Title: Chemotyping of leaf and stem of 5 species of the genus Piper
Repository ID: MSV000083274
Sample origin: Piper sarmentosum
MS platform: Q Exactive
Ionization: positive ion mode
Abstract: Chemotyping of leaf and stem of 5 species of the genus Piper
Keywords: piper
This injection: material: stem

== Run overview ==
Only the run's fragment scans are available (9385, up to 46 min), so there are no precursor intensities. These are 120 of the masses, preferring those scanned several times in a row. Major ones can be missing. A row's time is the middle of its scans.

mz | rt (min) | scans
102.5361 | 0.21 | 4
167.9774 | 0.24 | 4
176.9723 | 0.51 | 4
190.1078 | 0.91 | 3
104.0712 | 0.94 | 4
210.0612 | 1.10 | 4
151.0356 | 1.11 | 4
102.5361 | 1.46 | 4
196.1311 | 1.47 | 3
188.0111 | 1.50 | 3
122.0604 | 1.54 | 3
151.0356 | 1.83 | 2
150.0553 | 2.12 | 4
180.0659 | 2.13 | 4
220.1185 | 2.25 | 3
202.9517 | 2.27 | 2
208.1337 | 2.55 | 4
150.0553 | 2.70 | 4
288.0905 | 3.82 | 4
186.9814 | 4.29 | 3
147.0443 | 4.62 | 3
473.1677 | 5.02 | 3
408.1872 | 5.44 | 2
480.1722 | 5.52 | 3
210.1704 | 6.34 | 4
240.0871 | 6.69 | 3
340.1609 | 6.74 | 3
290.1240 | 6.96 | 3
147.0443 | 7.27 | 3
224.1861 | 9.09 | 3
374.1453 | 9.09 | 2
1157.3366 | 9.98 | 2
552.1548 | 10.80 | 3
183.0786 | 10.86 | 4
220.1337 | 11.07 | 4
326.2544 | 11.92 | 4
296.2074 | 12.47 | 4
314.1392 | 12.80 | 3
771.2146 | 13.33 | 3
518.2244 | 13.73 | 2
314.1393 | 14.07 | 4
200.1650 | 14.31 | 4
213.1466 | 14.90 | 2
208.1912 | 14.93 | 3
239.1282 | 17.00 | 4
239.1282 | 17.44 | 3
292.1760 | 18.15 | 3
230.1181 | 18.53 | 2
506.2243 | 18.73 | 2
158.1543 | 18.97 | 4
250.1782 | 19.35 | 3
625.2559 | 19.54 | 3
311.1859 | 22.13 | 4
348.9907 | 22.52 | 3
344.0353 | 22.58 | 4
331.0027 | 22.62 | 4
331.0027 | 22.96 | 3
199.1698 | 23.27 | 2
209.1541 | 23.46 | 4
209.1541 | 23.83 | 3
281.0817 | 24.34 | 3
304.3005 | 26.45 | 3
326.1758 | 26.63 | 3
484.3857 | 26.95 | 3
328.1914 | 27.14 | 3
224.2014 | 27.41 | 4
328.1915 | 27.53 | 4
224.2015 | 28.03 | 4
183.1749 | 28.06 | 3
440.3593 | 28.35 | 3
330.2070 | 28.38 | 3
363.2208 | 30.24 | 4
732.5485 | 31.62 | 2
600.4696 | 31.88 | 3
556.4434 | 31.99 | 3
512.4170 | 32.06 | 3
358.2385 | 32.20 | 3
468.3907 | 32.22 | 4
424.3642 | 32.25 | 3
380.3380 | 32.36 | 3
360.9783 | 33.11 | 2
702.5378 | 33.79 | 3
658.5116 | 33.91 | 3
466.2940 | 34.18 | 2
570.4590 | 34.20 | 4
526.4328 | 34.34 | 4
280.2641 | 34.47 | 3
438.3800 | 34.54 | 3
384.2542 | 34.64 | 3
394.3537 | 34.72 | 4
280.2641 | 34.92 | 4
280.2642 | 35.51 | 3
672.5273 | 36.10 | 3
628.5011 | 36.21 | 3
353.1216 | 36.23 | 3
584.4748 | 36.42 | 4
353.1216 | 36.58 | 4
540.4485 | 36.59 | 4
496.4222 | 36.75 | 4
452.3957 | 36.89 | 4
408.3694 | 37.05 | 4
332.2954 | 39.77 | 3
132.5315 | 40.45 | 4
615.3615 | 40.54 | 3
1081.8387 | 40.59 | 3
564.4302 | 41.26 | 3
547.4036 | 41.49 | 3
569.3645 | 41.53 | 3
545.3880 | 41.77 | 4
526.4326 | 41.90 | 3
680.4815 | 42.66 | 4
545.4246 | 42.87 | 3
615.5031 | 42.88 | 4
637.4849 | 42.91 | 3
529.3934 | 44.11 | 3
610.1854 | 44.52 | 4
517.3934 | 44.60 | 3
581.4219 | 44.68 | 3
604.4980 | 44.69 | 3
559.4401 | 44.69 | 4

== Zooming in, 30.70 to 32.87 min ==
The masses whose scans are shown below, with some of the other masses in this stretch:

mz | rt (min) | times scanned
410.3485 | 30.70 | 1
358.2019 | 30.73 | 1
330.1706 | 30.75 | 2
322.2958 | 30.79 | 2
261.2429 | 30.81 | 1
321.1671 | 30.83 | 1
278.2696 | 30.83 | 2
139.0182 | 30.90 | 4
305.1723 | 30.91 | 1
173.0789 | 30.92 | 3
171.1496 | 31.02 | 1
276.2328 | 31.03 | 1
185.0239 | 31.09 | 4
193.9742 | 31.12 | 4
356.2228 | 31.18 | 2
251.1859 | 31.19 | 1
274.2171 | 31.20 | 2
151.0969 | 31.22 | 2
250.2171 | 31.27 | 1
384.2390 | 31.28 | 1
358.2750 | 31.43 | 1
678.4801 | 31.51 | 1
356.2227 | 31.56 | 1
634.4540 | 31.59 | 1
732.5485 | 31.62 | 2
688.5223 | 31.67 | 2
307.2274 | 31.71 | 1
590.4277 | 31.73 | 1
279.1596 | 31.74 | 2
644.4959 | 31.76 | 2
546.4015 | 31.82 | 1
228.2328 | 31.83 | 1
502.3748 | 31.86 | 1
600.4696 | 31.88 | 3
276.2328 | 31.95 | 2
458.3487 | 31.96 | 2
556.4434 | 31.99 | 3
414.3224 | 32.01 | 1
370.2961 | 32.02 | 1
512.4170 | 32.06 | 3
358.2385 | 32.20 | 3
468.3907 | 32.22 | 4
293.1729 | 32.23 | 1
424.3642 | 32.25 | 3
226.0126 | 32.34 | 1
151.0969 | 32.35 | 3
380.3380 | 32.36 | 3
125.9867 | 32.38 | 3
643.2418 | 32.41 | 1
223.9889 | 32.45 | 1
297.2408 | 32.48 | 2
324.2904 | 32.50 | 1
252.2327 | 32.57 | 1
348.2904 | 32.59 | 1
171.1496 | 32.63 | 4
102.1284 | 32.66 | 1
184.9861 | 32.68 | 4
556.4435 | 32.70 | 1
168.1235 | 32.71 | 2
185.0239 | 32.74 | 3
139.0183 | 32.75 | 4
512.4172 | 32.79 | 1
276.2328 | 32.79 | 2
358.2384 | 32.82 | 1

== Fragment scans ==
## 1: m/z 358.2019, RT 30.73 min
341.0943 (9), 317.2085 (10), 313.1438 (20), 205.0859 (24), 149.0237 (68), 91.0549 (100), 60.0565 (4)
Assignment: Ion C21H28NO4+, likely [M+NH4]+ of C21H24O4; structure open. Confidence 0.96. Likely class: Benzene and substituted derivatives.
Candidates for C21H24O4 [M+NH4]+, with the chance of each: 1-O-butyl 2-O-(1-phenylpropyl) benzene-1,2-dicarboxylate, CCCCOC(=O)c1ccccc1C(=O)OC(CC)c1ccccc1 (11%); 1-O-butyl 2-O-(3-phenylpropyl) benzene-1,2-dicarboxylate, CCCCOC(=O)c1ccccc1C(=O)OCCCc1ccccc1 (6%); 1-O-butyl 3-O-(3-phenylpropyl) benzene-1,3-dicarboxylate, CCCCOC(=O)c1cccc(C(=O)OCCCc2ccccc2)c1 (3%); something else (80%)
Annotated peaks: m/z 91.0549 C7H7+; m/z 149.0237 C8H5O3+; m/z 205.0859 C12H13O3+; m/z 313.1438 C19H21O4+

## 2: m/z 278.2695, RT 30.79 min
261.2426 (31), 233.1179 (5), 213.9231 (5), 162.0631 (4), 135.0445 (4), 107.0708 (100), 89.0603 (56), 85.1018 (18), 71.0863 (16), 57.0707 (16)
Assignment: Ion C15H36NO3+, likely [M+NH4]+ of C15H32O3; structure open. Confidence 0.95. Likely class: Organooxygen compounds.
Candidates for C15H32O3 [M+NH4]+, with the chance of each: 2-(2-undecoxyethoxy)ethanol, CCCCCCCCCCCOCCOCCO (40%); 2-[2-(9-methyldecoxy)ethoxy]ethanol, CC(C)CCCCCCCCOCCOCCO (5%); something else (55%)
Annotated peaks: m/z 57.0707 C4H9+; m/z 71.0863 C5H11+; m/z 85.1018 C6H13+; m/z 107.0708 C4H11O3+; m/z 261.2426 C15H33O3+

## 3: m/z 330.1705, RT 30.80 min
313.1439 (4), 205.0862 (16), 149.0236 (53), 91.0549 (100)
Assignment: Composition C19H24NO4+; not identified further. Confidence 0.99. Likely class: Benzene and substituted derivatives.
Annotated peaks: m/z 91.0549 C7H7+; m/z 149.0236 C8H5O3+; m/z 205.0862 C12H13O3+

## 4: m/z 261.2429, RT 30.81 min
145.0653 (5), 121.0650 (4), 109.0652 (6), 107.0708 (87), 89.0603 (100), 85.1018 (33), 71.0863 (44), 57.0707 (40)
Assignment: Appears at about the same time as scan 2, and together they fit one molecule, C15H32O3, as [M+NH4]+ there and [M+H]+ here. Likely 2-(2-undecoxyethoxy)ethanol, CCCCCCCCCCCOCCOCCO or a close isomer (C15H32O3, [M+H]+). Confidence 0.74. Likely class: Organooxygen compounds.
Annotated peaks: m/z 57.0707 C4H9+; m/z 71.0863 C5H11+; m/z 85.1018 C6H13+; m/z 107.0708 C4H11O3+

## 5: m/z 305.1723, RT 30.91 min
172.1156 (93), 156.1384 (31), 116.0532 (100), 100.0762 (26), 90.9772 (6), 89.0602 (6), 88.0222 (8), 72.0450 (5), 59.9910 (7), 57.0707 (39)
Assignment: Ion C14H29N2OS2+, likely [M+H]+ of C14H28N2OS2; structure open. Confidence 0.72.
Annotated peaks: m/z 57.0707 C4H9+; m/z 59.9910 CH2NS+; m/z 72.0450 C3H6NO+; m/z 88.0222 C3H6NS+; m/z 100.0762 C5H10NO+; m/z 116.0532 C5H10NS+; m/z 156.1384 C9H18NO+; m/z 172.1156 C9H18NS+

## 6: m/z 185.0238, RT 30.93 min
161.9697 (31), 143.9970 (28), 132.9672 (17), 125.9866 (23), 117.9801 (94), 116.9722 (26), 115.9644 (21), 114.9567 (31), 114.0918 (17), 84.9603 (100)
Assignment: Likely inorganic or metal-containing ion. Confidence 0.80.

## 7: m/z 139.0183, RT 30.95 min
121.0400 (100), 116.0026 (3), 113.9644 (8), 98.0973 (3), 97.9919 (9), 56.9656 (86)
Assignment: Likely calcium adduct ion: CaC4H7N2O+. Confidence 0.92.

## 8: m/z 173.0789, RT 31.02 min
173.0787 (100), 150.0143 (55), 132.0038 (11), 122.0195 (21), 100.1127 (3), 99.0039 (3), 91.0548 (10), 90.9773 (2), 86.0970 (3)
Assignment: Composition C6H14NaO4+; not identified further. Another ion of the same compound would help confirm this.

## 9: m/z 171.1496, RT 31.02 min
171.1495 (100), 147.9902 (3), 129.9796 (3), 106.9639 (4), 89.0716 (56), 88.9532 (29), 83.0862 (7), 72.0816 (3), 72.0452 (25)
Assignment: Tentatively 3-Cyclohexyl-1,1-dimethylurea, CN(C)C(=O)NC1CCCCC1 (C9H18N2O, [M+H]+). Confidence 0.55.
Candidates for C9H18N2O [M+H]+, with the chance of each: 3-Cyclohexyl-1,1-dimethylurea, CN(C)C(=O)NC1CCCCC1 (55%); something else (45%)
Annotated peaks: m/z 72.0452 C3H6NO+; m/z 72.0816 C4H10N+; m/z 83.0862 C6H11+; m/z 89.0716 C3H9N2O+; m/z 171.1495 C9H19N2O+ (precursor)

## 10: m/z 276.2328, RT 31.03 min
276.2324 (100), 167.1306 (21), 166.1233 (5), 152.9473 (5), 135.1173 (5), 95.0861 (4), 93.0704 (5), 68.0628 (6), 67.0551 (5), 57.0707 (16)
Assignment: Ion C18H30NO+, likely [M+H]+ of C18H29NO; structure open. Confidence 0.90.
Annotated peaks: m/z 57.0707 C4H9+; m/z 67.0551 C5H7+; m/z 93.0704 C7H9+; m/z 95.0861 C7H11+; m/z 135.1173 C10H15+; m/z 166.1233 C10H16NO+; m/z 276.2324 C18H30NO+ (precursor)

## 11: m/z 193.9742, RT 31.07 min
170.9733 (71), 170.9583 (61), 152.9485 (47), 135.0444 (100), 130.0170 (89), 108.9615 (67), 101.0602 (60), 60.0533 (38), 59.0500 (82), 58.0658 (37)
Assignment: Not annotated.

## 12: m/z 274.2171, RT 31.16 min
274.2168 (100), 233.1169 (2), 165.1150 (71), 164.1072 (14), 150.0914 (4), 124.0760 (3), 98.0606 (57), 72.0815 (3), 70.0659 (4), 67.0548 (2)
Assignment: Tentatively the lipid FA 14:4 amide of pyrrolidine (C18H27NO, [M+H]+). Confidence 0.65.
Annotated peaks: m/z 70.0659 C4H8N+; m/z 72.0815 C4H10N+; m/z 98.0606 C5H8NO+; m/z 124.0760 C7H10NO+; m/z 150.0914 C9H12NO+; m/z 164.1072 C10H14NO+; m/z 165.1150 C10H15NO+•; m/z 274.2168 C18H28NO+ (precursor)

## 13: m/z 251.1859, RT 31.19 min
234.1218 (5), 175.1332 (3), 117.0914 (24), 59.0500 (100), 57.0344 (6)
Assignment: [M+H]+ of C12H26O5; a weak lead is Tetrapropylene glycol, CC(O)COC(C)COC(C)COC(C)CO or something close to it. Confidence 0.51. Likely class: Organooxygen compounds.
Candidates for C12H26O5 [M+H]+, with the chance of each: Tetrapropylene glycol, CC(O)COC(C)COC(C)COC(C)CO (47%); CC(O)COCC(C)OC(C)COCC(C)O (7%); 1-[2-[2-(2-hydroxypropoxy)propoxy]propoxy]propan-2-ol, CC(O)COCC(C)OCC(C)OCC(C)O (6%); 3-[3-[3-(3-hydroxypropoxy)propoxy]propoxy]propan-1-ol, OCCCOCCCOCCCOCCCO (4%); something else (36%)
Annotated peaks: m/z 57.0344 C3H5O+; m/z 59.0500 C3H7O+; m/z 117.0914 C6H13O2+

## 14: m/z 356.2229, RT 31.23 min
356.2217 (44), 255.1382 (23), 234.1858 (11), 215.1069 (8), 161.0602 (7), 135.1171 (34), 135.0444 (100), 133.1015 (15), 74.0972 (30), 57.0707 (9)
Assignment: Composition C22H30NO3+; not identified further. Confidence 1.00. Likely class: Benzodioxoles.
Annotated peaks: m/z 57.0707 C4H9+; m/z 74.0972 C4H12N+; m/z 133.1015 C10H13+; m/z 135.0444 C8H7O2+; m/z 135.1171 C10H15+; m/z 161.0602 C10H9O2+; m/z 215.1069 C14H15O2+; m/z 234.1858 C15H24NO+; m/z 255.1382 C17H19O2+; m/z 356.2217 C22H30NO3+ (precursor)

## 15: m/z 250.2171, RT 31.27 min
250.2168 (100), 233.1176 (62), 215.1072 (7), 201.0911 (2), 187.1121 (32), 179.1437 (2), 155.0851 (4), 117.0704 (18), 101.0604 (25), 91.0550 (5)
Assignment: Unassigned.

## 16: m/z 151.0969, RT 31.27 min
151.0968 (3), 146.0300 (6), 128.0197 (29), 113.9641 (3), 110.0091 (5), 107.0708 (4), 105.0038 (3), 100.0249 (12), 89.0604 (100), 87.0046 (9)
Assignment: Likely Triethylene glycol, OCCOCCOCCO (C6H14O4, [M+H]+). Confidence 0.79. Likely class: Organooxygen compounds.
Candidates for C6H14O4 [M+H]+, with the chance of each: Triethylene glycol, OCCOCCOCCO (79%); something else (21%)
Annotated peaks: m/z 89.0604 C4H9O2+ (piece *CCOCCO); m/z 107.0708 C4H11O3+; m/z 151.0968 C6H15O4+ (precursor)

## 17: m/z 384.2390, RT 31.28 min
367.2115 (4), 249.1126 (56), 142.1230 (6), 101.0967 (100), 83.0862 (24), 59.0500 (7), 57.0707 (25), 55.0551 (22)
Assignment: Composition C20H34NO6+; not identified further. Confidence 1.00. Likely class: Benzene and substituted derivatives.
Annotated peaks: m/z 55.0551 C4H7+; m/z 57.0707 C4H9+; m/z 59.0500 C3H7O+; m/z 83.0862 C6H11+; m/z 101.0967 C6H13O+; m/z 367.2115 C20H31O6+

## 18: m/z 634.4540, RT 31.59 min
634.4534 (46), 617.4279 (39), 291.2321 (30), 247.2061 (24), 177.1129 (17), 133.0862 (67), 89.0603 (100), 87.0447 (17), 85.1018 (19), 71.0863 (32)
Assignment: Neutral formula C33H60O10 ([M+NH4]+); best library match Nonoxynol-9, SMILES CCCCCCCCCc1ccc(OCCOCCOCCOCCOCCOCCOCCOCCOCCO)cc1. Regioisomers cannot be ruled out by MS2. Belongs to Benzenoids / Phenol ethers.
Annotated peaks: m/z 71.0863 C5H11+ (piece *CCCCC); m/z 85.1018 C6H13+ (piece *CCCCCC); m/z 87.0447 C4H7O2+; m/z 89.0603 C4H9O2+ (piece *CCOCCO); m/z 133.0862 C6H13O3+ (piece *CCOCCOCCO); m/z 177.1129 C8H17O4+ (piece *CCOCCOCCOCCO); m/z 247.2061 C17H27O+ (piece *CCOc1ccc(CCCCCCCCC)cc1); m/z 291.2321 C19H31O2+ (piece *CCOCCOc1ccc(CCCCCCCCC)cc1); m/z 617.4279 C33H61O10+; m/z 634.4534 C33H64NO10+ (precursor)

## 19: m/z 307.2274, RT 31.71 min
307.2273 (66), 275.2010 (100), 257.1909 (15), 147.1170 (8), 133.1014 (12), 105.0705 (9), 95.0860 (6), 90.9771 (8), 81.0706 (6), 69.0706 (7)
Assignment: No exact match. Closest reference: FA 18:2;O3 ([M+H-2H2O]+ 293.2111), shifted by +14.0157 (+CH2). Ion formula C19H31O3+. The scaffold is a hypothesis.
Annotated peaks: m/z 69.0706 C5H9+; m/z 81.0706 C6H9+; m/z 95.0860 C7H11+; m/z 105.0705 C8H9+; m/z 133.1014 C10H13+; m/z 147.1170 C11H15+; m/z 257.1909 C18H25O+; m/z 275.2010 C18H27O2+; m/z 307.2273 C19H31O3+ (precursor)

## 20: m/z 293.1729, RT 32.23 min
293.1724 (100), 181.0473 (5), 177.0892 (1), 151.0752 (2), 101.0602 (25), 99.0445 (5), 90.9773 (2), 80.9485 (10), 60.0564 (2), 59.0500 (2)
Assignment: By mass alone: 101.0602 C5H9O2+, 99.0445 C5H7O2+.

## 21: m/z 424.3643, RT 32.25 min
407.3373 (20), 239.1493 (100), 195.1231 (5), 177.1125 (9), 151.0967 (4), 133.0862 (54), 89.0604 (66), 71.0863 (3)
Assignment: Likely Laureth-5, CCCCCCCCCCCCOCCOCCOCCOCCOCCO or a close isomer (C22H46O6, [M+NH4]+). Confidence 0.77. Likely class: Organooxygen compounds.
Candidates for C22H46O6 [M+NH4]+, with the chance of each: Laureth-5, CCCCCCCCCCCCOCCOCCOCCOCCOCCO (48%); CCCCCCCCCCC(C)OCCOCCOCCOCCOCCO (17%); CCCCCCCCCC(CC)OCCOCCOCCOCCOCCO (9%); CCCCCCCC(CCCC)OCCOCCOCCOCCOCCO (4%); something else (22%)
Annotated peaks: m/z 151.0967 C6H15O4+; m/z 195.1231 C8H19O5+; m/z 239.1493 C10H23O6+; m/z 407.3373 C22H47O6+

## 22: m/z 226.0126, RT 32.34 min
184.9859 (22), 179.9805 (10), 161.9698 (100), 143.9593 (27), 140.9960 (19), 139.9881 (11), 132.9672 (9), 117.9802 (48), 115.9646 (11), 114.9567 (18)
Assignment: Likely inorganic or metal-containing ion. Confidence 0.80.

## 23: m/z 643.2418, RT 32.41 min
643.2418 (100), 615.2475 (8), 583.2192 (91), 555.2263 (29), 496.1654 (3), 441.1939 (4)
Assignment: Ion C34H35N4O9+, likely [M+H]+ of C34H34N4O9; structure open. Confidence 0.84.
Annotated peaks: m/z 441.1939 C26H25N4O3+; m/z 583.2192 C32H31N4O7+; m/z 615.2475 C33H35N4O8+; m/z 643.2418 C34H35N4O9+ (precursor)

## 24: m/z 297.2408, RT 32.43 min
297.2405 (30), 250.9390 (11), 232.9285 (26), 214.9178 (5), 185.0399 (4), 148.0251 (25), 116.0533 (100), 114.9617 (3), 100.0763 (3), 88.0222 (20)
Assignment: Best ion formula, uncertain: C16H34NaO3+. Another ion of the same compound would help confirm this. Some main peaks are unassigned, so the spectrum may be mixed.

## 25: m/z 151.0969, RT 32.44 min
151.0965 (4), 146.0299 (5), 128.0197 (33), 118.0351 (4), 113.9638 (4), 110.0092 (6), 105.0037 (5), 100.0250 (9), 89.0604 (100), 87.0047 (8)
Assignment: Likely Triethylene glycol, OCCOCCOCCO (C6H14O4, [M+H]+). Confidence 0.79. Likely class: Organooxygen compounds.
Candidates for C6H14O4 [M+H]+, with the chance of each: Triethylene glycol, OCCOCCOCCO (79%); something else (21%)
Annotated peaks: m/z 89.0604 C4H9O2+ (piece *CCOCCO); m/z 151.0965 C6H15O4+ (precursor)

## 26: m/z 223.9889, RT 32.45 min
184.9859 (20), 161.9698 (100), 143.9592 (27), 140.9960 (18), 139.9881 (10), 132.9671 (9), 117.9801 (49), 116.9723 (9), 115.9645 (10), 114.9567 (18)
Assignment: Likely inorganic or metal-containing ion. Confidence 0.80.

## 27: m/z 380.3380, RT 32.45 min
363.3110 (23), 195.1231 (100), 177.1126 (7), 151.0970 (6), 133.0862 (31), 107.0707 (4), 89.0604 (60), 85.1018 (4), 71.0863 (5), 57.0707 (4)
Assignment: [M+NH4]+ of C20H42O5; a weak lead is 3,6,9,12-Tetraoxatetracosan-1-ol, CCCCCCCCCCCCOCCOCCOCCOCCO or something close to it. Confidence 0.68. Likely class: Organooxygen compounds.
Annotated peaks: m/z 57.0707 C4H9+; m/z 71.0863 C5H11+; m/z 85.1018 C6H13+; m/z 151.0970 C6H15O4+; m/z 195.1231 C8H19O5+; m/z 363.3110 C20H43O5+

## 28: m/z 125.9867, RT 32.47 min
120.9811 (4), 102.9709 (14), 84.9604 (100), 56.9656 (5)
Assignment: Likely calcium adduct ion: CaC3H4NO2+. Confidence 0.65.

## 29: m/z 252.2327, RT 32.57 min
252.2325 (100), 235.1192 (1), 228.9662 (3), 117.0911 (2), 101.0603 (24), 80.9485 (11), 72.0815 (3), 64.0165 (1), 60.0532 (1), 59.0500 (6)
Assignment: No annotation.

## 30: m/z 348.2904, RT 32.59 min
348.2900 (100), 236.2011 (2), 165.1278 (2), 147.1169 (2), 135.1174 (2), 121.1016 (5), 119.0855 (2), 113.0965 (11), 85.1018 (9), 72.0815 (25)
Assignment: Composition C22H38NO2+; not identified further. Confidence 0.96.
Annotated peaks: m/z 72.0815 C4H10N+; m/z 85.1018 C6H13+; m/z 113.0965 C7H13O+; m/z 119.0855 C9H11+; m/z 121.1016 C9H13+; m/z 135.1174 C10H15+; m/z 147.1169 C11H15+; m/z 165.1278 C11H17O+; m/z 236.2011 C15H26NO+; m/z 348.2900 C22H38NO2+ (precursor)

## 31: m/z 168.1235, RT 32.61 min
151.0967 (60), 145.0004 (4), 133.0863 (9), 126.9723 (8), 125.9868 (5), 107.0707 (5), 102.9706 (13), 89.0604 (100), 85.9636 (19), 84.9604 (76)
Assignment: [M+NH4]+ of C6H14O4; a weak lead is Triethylene glycol, OCCOCCOCCO or something close to it. Confidence 0.53. Likely class: Organooxygen compounds.
Candidates for C6H14O4 [M+NH4]+, with the chance of each: Triethylene glycol, OCCOCCOCCO (49%); something else (51%)
Annotated peaks: m/z 89.0604 C4H9O2+; m/z 107.0707 C4H11O3+; m/z 133.0863 C6H13O3+; m/z 151.0967 C6H15O4+

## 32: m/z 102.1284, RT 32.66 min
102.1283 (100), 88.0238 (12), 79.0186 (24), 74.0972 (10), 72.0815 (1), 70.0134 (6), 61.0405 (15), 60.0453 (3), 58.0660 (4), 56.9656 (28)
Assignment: Best ion formula, uncertain: C6H16N+.

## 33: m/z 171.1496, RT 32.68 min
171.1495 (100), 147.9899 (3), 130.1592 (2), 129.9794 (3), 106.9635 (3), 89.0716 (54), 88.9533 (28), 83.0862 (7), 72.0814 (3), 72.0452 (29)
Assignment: Tentatively 3-Cyclohexyl-1,1-dimethylurea, CN(C)C(=O)NC1CCCCC1 (C9H18N2O, [M+H]+). Confidence 0.55.
Candidates for C9H18N2O [M+H]+, with the chance of each: 3-Cyclohexyl-1,1-dimethylurea, CN(C)C(=O)NC1CCCCC1 (55%); something else (45%)
Annotated peaks: m/z 72.0452 C3H6NO+; m/z 72.0814 C4H10N+; m/z 83.0862 C6H11+; m/z 89.0716 C3H9N2O+; m/z 171.1495 C9H19N2O+ (precursor)

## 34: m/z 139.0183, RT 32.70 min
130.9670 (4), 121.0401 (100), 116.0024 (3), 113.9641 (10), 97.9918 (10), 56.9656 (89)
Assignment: Likely calcium adduct ion: CaC4H7N2O+. Confidence 0.92.

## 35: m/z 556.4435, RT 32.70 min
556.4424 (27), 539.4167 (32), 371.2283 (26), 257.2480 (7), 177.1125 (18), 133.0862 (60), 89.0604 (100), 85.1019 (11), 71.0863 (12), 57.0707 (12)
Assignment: [M+NH4]+ of C28H58O9; a weak lead is Octaethylene glycol monododecyl ether, CCCCCCCCCCCCOCCOCCOCCOCCOCCOCCOCCOCCO or something close to it. Confidence 0.57. Likely class: Organooxygen compounds.
Annotated peaks: m/z 57.0707 C4H9+; m/z 71.0863 C5H11+; m/z 85.1019 C6H13+; m/z 89.0604 C4H9O2+; m/z 133.0862 C6H13O3+; m/z 177.1125 C8H17O4+; m/z 257.2480 C16H33O2+; m/z 371.2283 C16H35O9+; m/z 539.4167 C28H59O9+; m/z 556.4424 C28H62NO9+ (precursor)

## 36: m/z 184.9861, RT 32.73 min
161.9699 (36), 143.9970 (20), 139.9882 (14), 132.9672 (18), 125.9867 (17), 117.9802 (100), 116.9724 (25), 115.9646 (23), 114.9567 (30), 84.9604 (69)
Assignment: Likely inorganic or metal-containing ion. Confidence 0.80.

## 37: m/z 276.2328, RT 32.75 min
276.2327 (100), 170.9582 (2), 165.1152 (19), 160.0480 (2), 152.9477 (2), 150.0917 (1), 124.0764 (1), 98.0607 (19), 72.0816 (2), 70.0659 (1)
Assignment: Tentatively the lipid FA 14:3 amide of pyrrolidine (C18H29NO, [M+H]+). Confidence 0.74.
Annotated peaks: m/z 70.0659 C4H8N+; m/z 72.0816 C4H10N+; m/z 98.0607 C5H8NO+; m/z 124.0764 C7H10NO+; m/z 150.0917 C9H12NO+; m/z 165.1152 C10H15NO+•; m/z 276.2327 C18H30NO+ (precursor)

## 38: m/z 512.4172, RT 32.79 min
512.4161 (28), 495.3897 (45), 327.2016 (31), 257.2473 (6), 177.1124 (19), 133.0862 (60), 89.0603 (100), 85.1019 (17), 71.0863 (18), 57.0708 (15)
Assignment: [M+NH4]+ of C26H54O8; a weak lead is Dodecylheptaglycol, CCCCCCCCCCCCOCCOCCOCCOCCOCCOCCOCCO or something close to it. Confidence 0.69. Likely class: Organooxygen compounds.
Annotated peaks: m/z 57.0708 C4H9+; m/z 71.0863 C5H11+; m/z 85.1019 C6H13+; m/z 89.0603 C4H9O2+; m/z 133.0862 C6H13O3+; m/z 177.1124 C8H17O4+; m/z 257.2473 C16H33O2+; m/z 327.2016 C14H31O8+; m/z 495.3897 C26H55O8+; m/z 512.4161 C26H58NO8+ (precursor)

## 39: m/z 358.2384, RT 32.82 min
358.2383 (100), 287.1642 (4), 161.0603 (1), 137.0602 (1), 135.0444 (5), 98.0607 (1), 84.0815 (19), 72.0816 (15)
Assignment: Ion C22H32NO3+, likely [M+H]+ of C22H31NO3; structure open. Confidence 0.97. Likely class: Benzodioxoles.
Candidates for C22H31NO3 [M+H]+, with the chance of each: O=C(CCCCCCCCC=Cc1ccc2c(c1)OCO2)N1CCCC1 (in silico) (21%); something else (79%)
Annotated peaks: m/z 72.0816 C4H10N+; m/z 84.0815 C5H10N+; m/z 98.0607 C5H8NO+; m/z 135.0444 C8H7O2+; m/z 137.0602 C8H9O2+; m/z 161.0603 C10H9O2+; m/z 287.1642 C18H23O3+; m/z 358.2383 C22H32NO3+ (precursor)

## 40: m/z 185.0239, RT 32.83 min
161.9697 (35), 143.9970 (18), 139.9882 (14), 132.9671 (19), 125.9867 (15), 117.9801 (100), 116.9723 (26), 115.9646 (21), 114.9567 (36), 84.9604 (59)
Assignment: Likely inorganic or metal-containing ion. Confidence 0.80.

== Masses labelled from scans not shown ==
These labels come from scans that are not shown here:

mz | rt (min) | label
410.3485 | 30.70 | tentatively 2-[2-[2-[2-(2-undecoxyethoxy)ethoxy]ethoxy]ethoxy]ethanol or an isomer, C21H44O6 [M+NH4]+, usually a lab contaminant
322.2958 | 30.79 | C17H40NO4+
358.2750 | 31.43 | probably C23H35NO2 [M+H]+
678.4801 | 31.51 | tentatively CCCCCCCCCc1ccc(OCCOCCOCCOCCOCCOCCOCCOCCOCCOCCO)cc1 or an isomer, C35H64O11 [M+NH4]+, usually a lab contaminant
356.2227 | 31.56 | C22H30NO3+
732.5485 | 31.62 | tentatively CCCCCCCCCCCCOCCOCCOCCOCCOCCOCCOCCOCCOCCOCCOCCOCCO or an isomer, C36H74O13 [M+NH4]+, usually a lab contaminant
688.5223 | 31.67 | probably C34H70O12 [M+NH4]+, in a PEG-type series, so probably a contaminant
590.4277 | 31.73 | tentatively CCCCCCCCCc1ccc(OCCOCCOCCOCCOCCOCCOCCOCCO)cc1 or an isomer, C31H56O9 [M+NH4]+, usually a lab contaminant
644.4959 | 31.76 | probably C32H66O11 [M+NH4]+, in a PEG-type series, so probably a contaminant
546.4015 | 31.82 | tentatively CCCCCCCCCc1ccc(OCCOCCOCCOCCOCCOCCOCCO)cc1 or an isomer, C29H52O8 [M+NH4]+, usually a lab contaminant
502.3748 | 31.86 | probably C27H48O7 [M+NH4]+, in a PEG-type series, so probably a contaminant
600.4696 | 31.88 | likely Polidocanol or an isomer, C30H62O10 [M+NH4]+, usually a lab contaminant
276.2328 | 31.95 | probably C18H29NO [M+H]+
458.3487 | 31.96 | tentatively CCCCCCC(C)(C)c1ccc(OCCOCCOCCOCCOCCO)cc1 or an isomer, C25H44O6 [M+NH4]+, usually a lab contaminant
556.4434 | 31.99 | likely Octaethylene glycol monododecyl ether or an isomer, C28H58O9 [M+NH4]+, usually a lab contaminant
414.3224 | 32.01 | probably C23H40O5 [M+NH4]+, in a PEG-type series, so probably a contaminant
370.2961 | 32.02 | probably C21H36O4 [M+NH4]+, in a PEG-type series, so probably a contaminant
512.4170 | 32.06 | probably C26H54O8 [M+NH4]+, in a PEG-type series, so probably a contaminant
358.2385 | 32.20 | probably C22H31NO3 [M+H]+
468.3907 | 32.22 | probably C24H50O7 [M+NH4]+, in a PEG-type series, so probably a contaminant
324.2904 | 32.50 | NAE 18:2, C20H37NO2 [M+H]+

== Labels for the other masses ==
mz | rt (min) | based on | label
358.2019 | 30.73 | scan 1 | probably C21H24O4 [M+NH4]+
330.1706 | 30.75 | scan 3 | C19H24NO4+
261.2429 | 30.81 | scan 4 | likely 2-(2-undecoxyethoxy)ethanol or an isomer, C15H32O3 [M+H]+, usually a lab contaminant
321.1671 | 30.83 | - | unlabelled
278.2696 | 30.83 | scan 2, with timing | probably [M+NH4]+ of the molecule that gives 261.2429 (likely 2-(2-undecoxyethoxy)ethanol or an isomer), usually a lab contaminant
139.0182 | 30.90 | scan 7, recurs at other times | probably a calcium adduct ion (perhaps background, or a peak's tail)
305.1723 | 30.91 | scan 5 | probably C14H28N2OS2 [M+H]+
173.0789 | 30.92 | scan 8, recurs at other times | probably C6H14NaO4+ (perhaps background, or a peak's tail)
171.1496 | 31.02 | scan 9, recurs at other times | tentatively 3-Cyclohexyl-1,1-dimethylurea, C9H18N2O [M+H]+ (perhaps background, or a peak's tail)
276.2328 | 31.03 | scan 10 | probably C18H29NO [M+H]+
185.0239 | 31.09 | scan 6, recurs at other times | probably an inorganic or metal-containing ion (perhaps background, or a peak's tail)
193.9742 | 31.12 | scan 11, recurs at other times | unlabelled (perhaps background, or a peak's tail)
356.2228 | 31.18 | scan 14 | C22H30NO3+
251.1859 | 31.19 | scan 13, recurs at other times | tentatively Tetrapropylene glycol or an isomer, C12H26O5 [M+H]+, usually a lab contaminant (perhaps background, or a peak's tail)
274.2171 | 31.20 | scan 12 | tentatively FA 14:4 amide of pyrrolidine, C18H27NO [M+H]+
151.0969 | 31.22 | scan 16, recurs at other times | likely Triethylene glycol, C6H14O4 [M+H]+, usually a lab contaminant (perhaps background, or a peak's tail)
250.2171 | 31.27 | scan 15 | unlabelled
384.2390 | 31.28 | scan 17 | C20H34NO6+
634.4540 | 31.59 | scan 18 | putatively Nonoxynol-9, C33H60O10 [M+NH4]+, usually a lab contaminant
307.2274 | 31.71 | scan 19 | C19H31O3+
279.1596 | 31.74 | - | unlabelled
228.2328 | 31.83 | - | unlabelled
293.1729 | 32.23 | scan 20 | unlabelled
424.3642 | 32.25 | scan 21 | likely Laureth-5 or an isomer, C22H46O6 [M+NH4]+, usually a lab contaminant
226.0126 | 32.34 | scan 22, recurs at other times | probably an inorganic or metal-containing ion (perhaps background, or a peak's tail)
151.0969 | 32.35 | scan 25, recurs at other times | likely Triethylene glycol, C6H14O4 [M+H]+, usually a lab contaminant (perhaps background, or a peak's tail)
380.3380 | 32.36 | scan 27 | tentatively 3,6,9,12-Tetraoxatetracosan-1-ol or an isomer, C20H42O5 [M+NH4]+, usually a lab contaminant
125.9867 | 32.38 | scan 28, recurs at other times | probably a calcium adduct ion (perhaps background, or a peak's tail)
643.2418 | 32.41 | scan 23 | probably C34H34N4O9 [M+H]+
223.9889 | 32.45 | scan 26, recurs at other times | probably an inorganic or metal-containing ion (perhaps background, or a peak's tail)
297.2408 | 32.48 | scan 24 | tentatively C16H34NaO3+ (the spectrum may be mixed)
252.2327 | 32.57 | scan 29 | unlabelled
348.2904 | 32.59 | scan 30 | C22H38NO2+
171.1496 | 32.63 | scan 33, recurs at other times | tentatively 3-Cyclohexyl-1,1-dimethylurea, C9H18N2O [M+H]+ (perhaps background, or a peak's tail)
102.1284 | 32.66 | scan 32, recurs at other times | tentatively C6H16N+ (perhaps background, or a peak's tail)
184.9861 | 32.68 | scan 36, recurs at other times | probably an inorganic or metal-containing ion (perhaps background, or a peak's tail)
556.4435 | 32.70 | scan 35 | tentatively Octaethylene glycol monododecyl ether or an isomer, C28H58O9 [M+NH4]+, usually a lab contaminant
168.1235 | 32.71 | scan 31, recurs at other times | tentatively Triethylene glycol or an isomer, C6H14O4 [M+NH4]+, usually a lab contaminant (perhaps background, or a peak's tail)
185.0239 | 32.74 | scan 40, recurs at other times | probably an inorganic or metal-containing ion (perhaps background, or a peak's tail)
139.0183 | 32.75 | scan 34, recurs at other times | probably a calcium adduct ion (perhaps background, or a peak's tail)
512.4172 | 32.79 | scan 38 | tentatively Dodecylheptaglycol or an isomer, C26H54O8 [M+NH4]+, usually a lab contaminant
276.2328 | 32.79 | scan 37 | tentatively FA 14:3 amide of pyrrolidine, C18H29NO [M+H]+
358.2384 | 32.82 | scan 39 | probably C22H31NO3 [M+H]+

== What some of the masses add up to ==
- At 30.81 min, 2 masses probably come from one molecule, likely 2-(2-undecoxyethoxy)ethanol or an isomer (C15H32O3), usually a lab contaminant: 261.2429 [M+H]+ and 278.2696 [M+NH4]+.